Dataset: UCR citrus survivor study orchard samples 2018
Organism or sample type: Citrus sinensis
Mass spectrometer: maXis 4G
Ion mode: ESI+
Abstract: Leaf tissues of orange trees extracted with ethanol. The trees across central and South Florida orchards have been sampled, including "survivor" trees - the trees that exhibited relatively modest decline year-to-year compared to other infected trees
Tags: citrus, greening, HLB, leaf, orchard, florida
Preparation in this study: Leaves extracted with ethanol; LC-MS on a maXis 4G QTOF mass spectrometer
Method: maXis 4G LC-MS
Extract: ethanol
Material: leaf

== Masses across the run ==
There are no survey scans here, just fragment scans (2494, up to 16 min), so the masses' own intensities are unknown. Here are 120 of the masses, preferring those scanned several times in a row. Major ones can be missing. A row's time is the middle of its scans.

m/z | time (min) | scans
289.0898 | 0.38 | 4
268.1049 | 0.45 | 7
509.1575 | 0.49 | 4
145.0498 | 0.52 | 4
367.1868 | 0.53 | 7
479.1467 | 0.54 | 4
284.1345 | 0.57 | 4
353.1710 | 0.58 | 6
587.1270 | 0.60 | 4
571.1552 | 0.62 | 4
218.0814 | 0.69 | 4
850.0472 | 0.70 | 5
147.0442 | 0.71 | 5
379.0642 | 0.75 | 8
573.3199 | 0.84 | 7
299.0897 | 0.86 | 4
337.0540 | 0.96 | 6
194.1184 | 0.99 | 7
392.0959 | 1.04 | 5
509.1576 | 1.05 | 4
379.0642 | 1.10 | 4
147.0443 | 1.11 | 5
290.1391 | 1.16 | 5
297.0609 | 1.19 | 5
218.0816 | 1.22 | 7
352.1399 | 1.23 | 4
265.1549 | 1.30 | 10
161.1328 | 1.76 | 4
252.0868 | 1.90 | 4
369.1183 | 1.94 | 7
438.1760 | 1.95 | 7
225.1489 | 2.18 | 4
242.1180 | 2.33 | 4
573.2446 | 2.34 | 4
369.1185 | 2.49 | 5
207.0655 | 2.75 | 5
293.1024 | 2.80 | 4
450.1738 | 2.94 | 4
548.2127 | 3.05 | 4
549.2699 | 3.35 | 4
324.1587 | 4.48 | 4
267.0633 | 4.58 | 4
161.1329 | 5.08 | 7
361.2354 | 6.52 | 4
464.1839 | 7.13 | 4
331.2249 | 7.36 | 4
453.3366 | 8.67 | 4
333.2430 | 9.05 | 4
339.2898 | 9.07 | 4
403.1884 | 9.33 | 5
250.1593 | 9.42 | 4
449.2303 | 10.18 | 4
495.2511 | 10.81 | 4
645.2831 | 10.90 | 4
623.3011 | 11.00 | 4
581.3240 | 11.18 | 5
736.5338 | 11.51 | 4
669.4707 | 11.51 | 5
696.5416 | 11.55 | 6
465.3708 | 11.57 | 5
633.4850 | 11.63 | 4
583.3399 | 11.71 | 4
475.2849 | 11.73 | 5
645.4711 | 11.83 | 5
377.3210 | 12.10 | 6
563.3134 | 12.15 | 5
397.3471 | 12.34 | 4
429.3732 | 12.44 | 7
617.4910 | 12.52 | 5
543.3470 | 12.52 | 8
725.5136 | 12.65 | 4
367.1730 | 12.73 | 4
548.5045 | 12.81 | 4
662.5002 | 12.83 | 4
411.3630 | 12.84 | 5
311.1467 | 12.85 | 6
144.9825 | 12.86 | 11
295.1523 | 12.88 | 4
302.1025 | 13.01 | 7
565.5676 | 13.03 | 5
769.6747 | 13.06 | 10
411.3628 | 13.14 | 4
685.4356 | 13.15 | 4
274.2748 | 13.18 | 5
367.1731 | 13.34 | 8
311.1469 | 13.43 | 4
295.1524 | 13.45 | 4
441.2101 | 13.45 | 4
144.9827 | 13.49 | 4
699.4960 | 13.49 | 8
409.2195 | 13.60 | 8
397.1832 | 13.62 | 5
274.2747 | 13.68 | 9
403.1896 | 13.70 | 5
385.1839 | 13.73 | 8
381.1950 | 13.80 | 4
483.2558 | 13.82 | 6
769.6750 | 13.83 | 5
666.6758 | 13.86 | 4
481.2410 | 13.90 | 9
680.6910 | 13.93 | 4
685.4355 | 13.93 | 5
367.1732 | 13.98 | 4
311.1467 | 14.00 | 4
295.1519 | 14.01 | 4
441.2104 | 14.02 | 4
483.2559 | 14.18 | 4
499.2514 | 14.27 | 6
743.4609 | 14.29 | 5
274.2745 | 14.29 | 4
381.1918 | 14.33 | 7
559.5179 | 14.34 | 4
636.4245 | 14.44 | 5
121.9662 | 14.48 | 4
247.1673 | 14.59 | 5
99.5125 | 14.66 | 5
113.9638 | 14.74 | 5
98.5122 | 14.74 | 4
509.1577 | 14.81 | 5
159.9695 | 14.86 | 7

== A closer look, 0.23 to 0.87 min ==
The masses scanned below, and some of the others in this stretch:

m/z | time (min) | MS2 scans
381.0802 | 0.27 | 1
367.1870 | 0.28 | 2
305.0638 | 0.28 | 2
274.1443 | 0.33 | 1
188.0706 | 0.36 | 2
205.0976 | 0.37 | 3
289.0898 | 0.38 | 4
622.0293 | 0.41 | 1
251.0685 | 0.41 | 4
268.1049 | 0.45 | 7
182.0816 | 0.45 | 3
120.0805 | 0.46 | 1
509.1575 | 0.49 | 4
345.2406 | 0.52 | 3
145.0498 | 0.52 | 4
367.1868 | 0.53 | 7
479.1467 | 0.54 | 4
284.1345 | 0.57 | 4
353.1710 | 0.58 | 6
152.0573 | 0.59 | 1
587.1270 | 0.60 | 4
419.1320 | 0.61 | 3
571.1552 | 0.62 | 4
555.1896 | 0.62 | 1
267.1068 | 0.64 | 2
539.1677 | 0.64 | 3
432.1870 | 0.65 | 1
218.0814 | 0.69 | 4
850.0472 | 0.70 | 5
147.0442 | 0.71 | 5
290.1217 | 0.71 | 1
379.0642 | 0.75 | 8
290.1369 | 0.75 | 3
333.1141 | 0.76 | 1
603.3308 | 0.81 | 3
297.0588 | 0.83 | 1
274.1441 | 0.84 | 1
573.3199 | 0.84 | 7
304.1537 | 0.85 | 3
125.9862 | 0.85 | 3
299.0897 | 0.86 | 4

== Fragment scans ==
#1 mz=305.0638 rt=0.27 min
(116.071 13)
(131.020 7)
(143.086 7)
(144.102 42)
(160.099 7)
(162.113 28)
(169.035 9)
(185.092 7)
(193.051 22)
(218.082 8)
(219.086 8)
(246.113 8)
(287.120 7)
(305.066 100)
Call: Low-mass fragments fit 144.102 C7H14NO2+.

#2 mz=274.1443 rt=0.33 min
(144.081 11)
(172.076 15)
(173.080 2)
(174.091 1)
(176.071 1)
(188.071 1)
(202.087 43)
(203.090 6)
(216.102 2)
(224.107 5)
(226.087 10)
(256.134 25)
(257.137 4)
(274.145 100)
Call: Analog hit: Ribalinine | Cn1c2c(c(=O)c3ccccc31)CC(O)C(C)(C)O2 | [M+H]+ | delta +14.0157 | +CH2. Ion C16H20NO3+, neutral C16H19NO3. The scaffold is a hypothesis.
Fragment ions: m/z 144.081 C10H10N+ loss of C6H10O3; m/z 172.076 C11H10NO+ loss of C5H10O2; m/z 174.091 C11H12NO+ loss of C5H8O2; m/z 176.071 C10H10NO2+ loss of C6H10O; m/z 188.071 C11H10NO2+ loss of C5H10O; m/z 202.087 C12H12NO2+ loss of C4H8O; m/z 216.102 C13H14NO2+ loss of C3H6O; m/z 224.107 C15H14NO+; m/z 226.087 C14H12NO2+; m/z 256.134 C16H18NO2+ loss of H2O; m/z 274.145 C16H20NO3+ (precursor)

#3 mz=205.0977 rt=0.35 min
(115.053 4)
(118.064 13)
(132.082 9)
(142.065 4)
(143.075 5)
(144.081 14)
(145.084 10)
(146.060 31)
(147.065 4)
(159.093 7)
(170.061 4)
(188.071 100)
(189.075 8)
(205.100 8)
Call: Level 2: Tryptophan | C11H12N2O2 | [M+H]+ | NC(Cc1c[nH]c2ccccc12)C(=O)O Alternative with the same formula: O=C(O)CNCc1c[nH]c2ccccc12.
Fragment ions: m/z 132.082 C9H10N+ loss of C2H3NO2; m/z 142.065 C10H8N+ loss of CH5NO2; m/z 144.081 C10H10N+ loss of CH3NO2; m/z 146.060 C9H8NO+ loss of C2H5NO; m/z 170.061 C11H8NO+ loss of H2O + NH3; m/z 188.071 C11H10NO2+ loss of NH3; m/z 205.100 C11H13N2O2+ (precursor)

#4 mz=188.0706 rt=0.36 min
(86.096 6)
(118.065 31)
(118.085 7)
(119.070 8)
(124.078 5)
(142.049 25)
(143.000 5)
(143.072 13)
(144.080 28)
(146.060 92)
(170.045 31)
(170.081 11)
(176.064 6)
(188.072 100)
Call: Comes out with scan 3, and together they fit one molecule, C11H12N2O2, as [M+H]+ there and [M+H-NH3]+ here. That would make the ion C11H10NO2+.
Fragment ions: m/z 118.065 C8H8N+ loss of C3H2O2; m/z 146.060 C9H8NO+ loss of C2H2O; m/z 188.072 C11H10NO2+ (precursor)

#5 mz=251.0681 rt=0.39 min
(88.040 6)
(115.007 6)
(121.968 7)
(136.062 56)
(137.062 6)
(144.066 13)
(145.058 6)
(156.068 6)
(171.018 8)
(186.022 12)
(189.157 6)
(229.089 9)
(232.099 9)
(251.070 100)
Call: Low-mass fragments fit 144.066 C6H10NO3+, 88.040 C3H6NO2+.

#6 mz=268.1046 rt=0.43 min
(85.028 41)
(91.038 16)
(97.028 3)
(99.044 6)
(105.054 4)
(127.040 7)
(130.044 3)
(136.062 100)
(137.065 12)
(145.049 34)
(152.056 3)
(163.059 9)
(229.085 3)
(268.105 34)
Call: Tentatively Adenosine, Nc1ncnc2c1ncn2C1OC(CO)C(O)C1O (C10H13N5O4, [M+H]+). (p = 0.50).
Ranked candidates for C10H13N5O4 [M+H]+: Adenosine, Nc1ncnc2c1ncn2C1OC(CO)C(O)C1O 0.50; none of these 0.50
Fragment ions: m/z 85.028 C4H5O2+ loss of C6H9N5O2; m/z 99.044 C5H7O2+ loss of C5H7N5O2; m/z 127.040 C6H7O3+ loss of C4H7N5O; m/z 136.062 C5H6N5+ loss of C5H8O4; m/z 145.049 C6H9O4+ loss of C4H5N5; m/z 268.105 C10H14N5O4+ (precursor)

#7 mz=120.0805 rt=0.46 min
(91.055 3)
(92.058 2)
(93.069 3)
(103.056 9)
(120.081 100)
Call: Best ion formula, uncertain: C8H10N+. A better scan would help confirm this.

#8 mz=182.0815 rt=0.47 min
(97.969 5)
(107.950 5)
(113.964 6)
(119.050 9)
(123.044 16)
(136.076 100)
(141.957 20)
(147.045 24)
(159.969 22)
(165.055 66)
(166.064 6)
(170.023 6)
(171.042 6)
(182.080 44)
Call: C9H11NO3, seen as [M+H]+; assigned to Tyrosine, NC(Cc1ccc(O)cc1)C(=O)O. A better scan would help confirm this. (p = 0.91).
Ranked candidates for C9H11NO3 [M+H]+: Tyrosine, NC(Cc1ccc(O)cc1)C(=O)O 0.91; none of these 0.09
Fragment ions: m/z 119.050 C8H7O+ loss of CH5NO2; m/z 123.044 C7H7O2+ loss of C2H5NO; m/z 136.076 C8H10NO+ tyrosine immonium; m/z 165.055 C9H9O3+ loss of NH3; m/z 182.080 C9H12NO3+ (precursor)

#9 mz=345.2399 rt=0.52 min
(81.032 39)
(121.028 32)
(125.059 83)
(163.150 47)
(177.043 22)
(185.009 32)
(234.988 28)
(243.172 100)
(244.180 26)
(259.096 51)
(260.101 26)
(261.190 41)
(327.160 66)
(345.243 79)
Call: Unknown.

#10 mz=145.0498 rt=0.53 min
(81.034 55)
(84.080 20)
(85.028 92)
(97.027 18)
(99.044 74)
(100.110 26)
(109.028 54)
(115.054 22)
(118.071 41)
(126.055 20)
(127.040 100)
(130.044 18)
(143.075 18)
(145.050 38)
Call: Precursor loses H2O to 127.040, CH2O2 to 99.044, C2H4O2 to 85.028, CH2O2 + H2O to 81.034. Low-mass fragments fit 99.044 C5H7O2+, 85.028 C4H5O2+, 81.034 C5H5O+.

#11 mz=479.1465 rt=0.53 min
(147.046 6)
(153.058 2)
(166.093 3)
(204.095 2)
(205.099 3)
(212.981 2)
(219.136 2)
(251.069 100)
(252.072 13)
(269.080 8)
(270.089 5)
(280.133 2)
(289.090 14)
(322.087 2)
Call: Ion formula C28H24NaO6+; adduct and structure open.

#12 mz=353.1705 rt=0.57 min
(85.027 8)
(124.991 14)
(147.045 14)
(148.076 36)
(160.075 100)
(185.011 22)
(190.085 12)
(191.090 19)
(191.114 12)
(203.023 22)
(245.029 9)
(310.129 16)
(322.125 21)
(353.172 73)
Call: Best ion formula, uncertain: C17H25N2O6+. A better scan would help confirm this. (p = 0.73).
Fragment ions: m/z 148.076 C9H10NO+; m/z 160.075 C10H10NO+ loss of C7H15NO5; m/z 310.129 C15H20NO6+ loss of C2H5N; m/z 353.172 C17H25N2O6+ (precursor)

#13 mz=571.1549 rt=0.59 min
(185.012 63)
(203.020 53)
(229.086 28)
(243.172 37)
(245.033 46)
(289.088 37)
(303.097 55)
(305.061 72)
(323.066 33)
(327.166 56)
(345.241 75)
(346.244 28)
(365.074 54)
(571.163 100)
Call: No confident match or formula.

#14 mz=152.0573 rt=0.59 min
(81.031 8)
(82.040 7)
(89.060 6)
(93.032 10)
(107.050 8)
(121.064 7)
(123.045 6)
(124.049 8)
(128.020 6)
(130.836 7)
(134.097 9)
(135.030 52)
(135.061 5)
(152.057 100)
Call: Best ion formula, uncertain: C5H6N5O+. A better scan would help confirm this. (p = 0.86).
Fragment ions: m/z 81.031 C3H3N3+•; m/z 82.040 C3H4N3+ loss of C2H2N2O; m/z 93.032 C4H3N3+•; m/z 135.030 C5H3N4O+ loss of NH3; m/z 152.057 C5H6N5O+ (precursor)

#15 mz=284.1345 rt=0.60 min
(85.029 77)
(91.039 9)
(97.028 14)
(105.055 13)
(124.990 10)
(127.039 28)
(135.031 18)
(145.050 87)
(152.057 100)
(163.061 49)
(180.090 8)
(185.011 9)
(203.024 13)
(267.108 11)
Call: Likely formula C10H18O8 ([M+NH4]+, ion C10H22NO8+). This ion alone may not settle the call. (p = 0.83).
Fragment ions: m/z 85.029 C4H5O2+; m/z 91.039 C3H7O3+ loss of C7H15NO5; m/z 97.028 C5H5O2+; m/z 105.055 C4H9O3+ loss of C6H13NO5; m/z 127.039 C6H7O3+; m/z 145.050 C6H9O4+; m/z 267.108 C10H19O8+ loss of NH3

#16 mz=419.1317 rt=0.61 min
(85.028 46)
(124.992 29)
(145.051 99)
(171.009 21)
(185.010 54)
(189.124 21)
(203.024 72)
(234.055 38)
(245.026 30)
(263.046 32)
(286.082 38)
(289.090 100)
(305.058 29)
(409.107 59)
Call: Low-mass fragments fit 145.051 C7H5N4+, 85.028 C4H5O2+.

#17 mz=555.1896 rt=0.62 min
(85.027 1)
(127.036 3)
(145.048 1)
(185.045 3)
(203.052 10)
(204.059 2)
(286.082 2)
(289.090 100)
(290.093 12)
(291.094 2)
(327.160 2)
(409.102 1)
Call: Appears at about the same time as scan 15, and together they fit one molecule, C10H18O8, as [M+NH4]+ there and [2M+Na]+ here. So this ion is probably C20H36NaO16+.
Fragment ions: m/z 203.052 C6H12NaO6+; m/z 289.090 C10H18NaO8+

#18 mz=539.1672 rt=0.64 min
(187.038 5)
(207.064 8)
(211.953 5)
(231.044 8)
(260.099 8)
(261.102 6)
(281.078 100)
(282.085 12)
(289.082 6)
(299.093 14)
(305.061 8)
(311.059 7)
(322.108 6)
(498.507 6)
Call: Ion formula C30H28NaO8+; adduct and structure open. A better scan would help confirm this. (p = 0.97).
Fragment ions: m/z 187.038 C9H8NaO3+; m/z 281.078 C15H14NaO4+

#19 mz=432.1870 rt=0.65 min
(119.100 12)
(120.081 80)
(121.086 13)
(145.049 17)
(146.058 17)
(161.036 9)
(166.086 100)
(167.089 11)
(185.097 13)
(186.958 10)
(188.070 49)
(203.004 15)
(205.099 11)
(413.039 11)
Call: Best ion formula, uncertain: C19H30NO10+. (p = 0.58).
Fragment ions: m/z 120.081 C8H10N+; m/z 145.049 C6H9O4+; m/z 166.086 C9H12NO2+; m/z 185.097 C13H13O+

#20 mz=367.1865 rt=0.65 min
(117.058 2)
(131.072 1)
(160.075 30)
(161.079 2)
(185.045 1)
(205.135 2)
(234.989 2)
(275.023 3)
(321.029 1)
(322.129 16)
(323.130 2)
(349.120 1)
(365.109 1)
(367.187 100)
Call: Likely formula C18H26N2O6 ([M+H]+, ion C18H27N2O6+). A better scan would help confirm this. (p = 0.74).
Ranked candidates for C18H26N2O6 [M+H]+: CN(C)CCc1c[nH]c2ccc(OC3OC(CO)C(O)C(O)C3O)cc12 0.12; CN(C)CCc1c[nH]c2cccc(OC3(CO)OC(CO)C(O)C3O)c12 0.03; none of these 0.85
Fragment ions: m/z 160.075 C10H10NO+; m/z 322.129 C16H20NO6+ loss of C2H7N; m/z 367.187 C18H27N2O6+ (precursor)

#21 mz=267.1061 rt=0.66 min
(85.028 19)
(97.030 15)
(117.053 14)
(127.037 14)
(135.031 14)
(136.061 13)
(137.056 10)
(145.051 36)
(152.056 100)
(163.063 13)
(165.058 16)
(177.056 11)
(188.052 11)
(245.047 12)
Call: Low-mass fragments fit 85.028 C4H5O2+.

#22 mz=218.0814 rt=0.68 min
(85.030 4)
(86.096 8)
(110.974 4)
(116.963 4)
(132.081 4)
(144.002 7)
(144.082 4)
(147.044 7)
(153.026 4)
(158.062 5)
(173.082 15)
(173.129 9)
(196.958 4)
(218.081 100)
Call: Ion formula C12H12NO3+; adduct and structure open. A better scan would help confirm this.

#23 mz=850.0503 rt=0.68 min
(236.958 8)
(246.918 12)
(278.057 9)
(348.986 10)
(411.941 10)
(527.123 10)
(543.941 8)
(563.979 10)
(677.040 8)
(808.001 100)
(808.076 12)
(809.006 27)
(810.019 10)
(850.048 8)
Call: Precursor loses C3H6 to 808.001.

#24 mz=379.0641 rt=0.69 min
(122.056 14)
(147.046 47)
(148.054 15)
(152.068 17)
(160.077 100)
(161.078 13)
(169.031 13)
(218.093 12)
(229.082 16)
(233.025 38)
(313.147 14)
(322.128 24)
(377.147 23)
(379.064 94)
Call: Best ion formula, uncertain: C15H16NaO10+. A better scan would help confirm this. Much of the strong signal is not assigned to this ion.

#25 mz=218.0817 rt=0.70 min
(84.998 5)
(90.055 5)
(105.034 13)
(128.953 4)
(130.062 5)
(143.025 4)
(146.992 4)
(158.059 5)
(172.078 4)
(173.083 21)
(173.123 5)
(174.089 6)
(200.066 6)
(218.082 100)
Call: Likely formula C12H11NO3 ([M+H]+, ion C12H12NO3+).

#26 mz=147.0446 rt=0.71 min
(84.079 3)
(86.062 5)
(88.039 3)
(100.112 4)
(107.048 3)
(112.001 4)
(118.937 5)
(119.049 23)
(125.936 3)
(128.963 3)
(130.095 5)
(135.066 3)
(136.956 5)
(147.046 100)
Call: Precursor loses CO to 119.049.

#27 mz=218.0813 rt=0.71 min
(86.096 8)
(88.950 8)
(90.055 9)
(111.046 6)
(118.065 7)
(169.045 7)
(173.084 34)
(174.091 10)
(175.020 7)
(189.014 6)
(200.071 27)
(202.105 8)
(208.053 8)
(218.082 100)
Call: Likely formula C12H11NO3 ([M+H]+, ion C12H12NO3+).

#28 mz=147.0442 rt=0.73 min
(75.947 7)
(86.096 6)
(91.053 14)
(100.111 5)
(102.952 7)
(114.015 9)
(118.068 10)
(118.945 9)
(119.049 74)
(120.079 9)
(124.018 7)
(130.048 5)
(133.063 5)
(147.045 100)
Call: Precursor loses CO to 119.049. Ranked ion formulas (unconfirmed): C9H7O2+ 0.16.

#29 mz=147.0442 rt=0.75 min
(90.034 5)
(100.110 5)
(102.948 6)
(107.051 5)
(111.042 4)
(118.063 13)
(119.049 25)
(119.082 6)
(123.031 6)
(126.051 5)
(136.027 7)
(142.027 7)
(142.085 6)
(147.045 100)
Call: Ion formula C9H7O2+; adduct and structure open.

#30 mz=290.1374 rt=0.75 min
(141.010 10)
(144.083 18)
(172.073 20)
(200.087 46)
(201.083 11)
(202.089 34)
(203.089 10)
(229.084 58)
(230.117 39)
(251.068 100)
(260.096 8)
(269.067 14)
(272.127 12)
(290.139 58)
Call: Precursor loses H2O to 272.127, C2H4O2 to 230.117.

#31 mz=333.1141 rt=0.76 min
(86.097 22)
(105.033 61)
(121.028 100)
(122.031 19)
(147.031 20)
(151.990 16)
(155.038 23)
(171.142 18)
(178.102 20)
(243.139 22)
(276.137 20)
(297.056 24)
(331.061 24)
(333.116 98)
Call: Low-mass fragments fit 86.097 C5H12N+. Commonly read as 86.097 (leucine or isoleucine immonium), though other structures fit.

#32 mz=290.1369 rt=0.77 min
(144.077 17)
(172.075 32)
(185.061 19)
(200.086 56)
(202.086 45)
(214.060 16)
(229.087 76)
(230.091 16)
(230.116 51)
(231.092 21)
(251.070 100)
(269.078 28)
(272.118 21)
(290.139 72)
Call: Precursor loses C2H4O2 to 230.116. Low-mass fragments fit 144.077 C5H10N3O2+.

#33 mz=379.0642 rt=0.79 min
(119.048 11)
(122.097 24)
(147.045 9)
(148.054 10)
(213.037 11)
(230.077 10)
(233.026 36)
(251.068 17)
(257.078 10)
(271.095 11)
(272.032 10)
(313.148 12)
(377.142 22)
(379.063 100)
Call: Low-mass fragments fit 122.097 C8H12N+.

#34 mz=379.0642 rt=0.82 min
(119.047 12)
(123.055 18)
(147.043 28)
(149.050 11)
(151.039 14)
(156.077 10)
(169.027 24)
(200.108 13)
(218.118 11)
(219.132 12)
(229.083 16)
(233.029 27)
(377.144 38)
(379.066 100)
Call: Low-mass fragments fit 156.077 C6H10N3O2+, 123.055 C6H7N2O+.

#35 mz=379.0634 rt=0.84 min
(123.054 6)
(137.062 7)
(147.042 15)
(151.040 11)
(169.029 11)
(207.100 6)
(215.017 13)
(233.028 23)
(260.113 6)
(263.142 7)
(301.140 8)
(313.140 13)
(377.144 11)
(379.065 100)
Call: Best ion formula, uncertain: C15H16NaO10+. A better scan would help confirm this.

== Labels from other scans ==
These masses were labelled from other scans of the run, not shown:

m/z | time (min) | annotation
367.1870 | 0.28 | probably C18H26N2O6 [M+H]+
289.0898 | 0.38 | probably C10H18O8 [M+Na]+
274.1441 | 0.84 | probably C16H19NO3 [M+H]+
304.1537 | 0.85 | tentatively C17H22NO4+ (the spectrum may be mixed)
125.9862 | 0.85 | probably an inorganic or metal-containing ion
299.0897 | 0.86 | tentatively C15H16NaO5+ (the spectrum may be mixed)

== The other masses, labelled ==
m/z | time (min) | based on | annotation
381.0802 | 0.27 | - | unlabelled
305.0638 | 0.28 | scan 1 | unlabelled
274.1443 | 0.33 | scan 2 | probably C16H19NO3 [M+H]+
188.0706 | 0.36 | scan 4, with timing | probably [M+H-NH3]+ of the molecule that gives 205.0976 (putatively Tryptophan or an isomer)
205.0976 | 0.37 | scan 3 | putatively Tryptophan or an isomer, C11H12N2O2 [M+H]+
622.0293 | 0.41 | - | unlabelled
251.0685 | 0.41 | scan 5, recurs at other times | unlabelled (perhaps background, or a peak's tail)
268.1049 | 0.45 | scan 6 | tentatively Adenosine, C10H13N5O4 [M+H]+
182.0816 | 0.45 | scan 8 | likely Tyrosine, C9H11NO3 [M+H]+
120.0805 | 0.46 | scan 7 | tentatively C8H10N+
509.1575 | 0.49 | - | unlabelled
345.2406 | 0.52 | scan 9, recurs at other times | unlabelled (perhaps background, or a peak's tail)
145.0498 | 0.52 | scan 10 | unlabelled
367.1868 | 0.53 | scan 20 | probably C18H26N2O6 [M+H]+
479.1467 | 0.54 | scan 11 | probably C28H24NaO6+
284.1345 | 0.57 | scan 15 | probably C10H18O8 [M+NH4]+
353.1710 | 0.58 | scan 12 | tentatively C17H25N2O6+
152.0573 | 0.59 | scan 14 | tentatively C5H6N5O+
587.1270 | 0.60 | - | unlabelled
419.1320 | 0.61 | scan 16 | unlabelled
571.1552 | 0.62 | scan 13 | unlabelled
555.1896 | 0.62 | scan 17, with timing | probably [2M+Na]+ of the molecule that gives 284.1345 (C10H18O8)
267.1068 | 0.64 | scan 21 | unlabelled
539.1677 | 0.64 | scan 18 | probably C30H28NaO8+
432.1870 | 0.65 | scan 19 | tentatively C19H30NO10+
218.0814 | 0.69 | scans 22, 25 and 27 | probably C12H11NO3 [M+H]+
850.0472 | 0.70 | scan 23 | unlabelled
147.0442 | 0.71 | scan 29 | probably C9H7O2+
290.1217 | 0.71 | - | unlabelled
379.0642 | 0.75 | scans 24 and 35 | tentatively C15H16NaO10+ (the spectrum may be mixed)
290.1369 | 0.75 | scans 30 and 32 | unlabelled
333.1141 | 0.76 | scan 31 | unlabelled
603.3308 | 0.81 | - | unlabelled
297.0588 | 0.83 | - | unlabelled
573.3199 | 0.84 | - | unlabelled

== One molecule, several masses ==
- At 0.37 min, 2 masses probably come from one molecule, putatively Tryptophan or an isomer (C11H12N2O2): 205.0976 [M+H]+ and 188.0706 [M+H-NH3]+.
- At 0.57 min, 2 masses probably come from one molecule, C10H18O8: 284.1345 [M+NH4]+ and 555.1896 [2M+Na]+.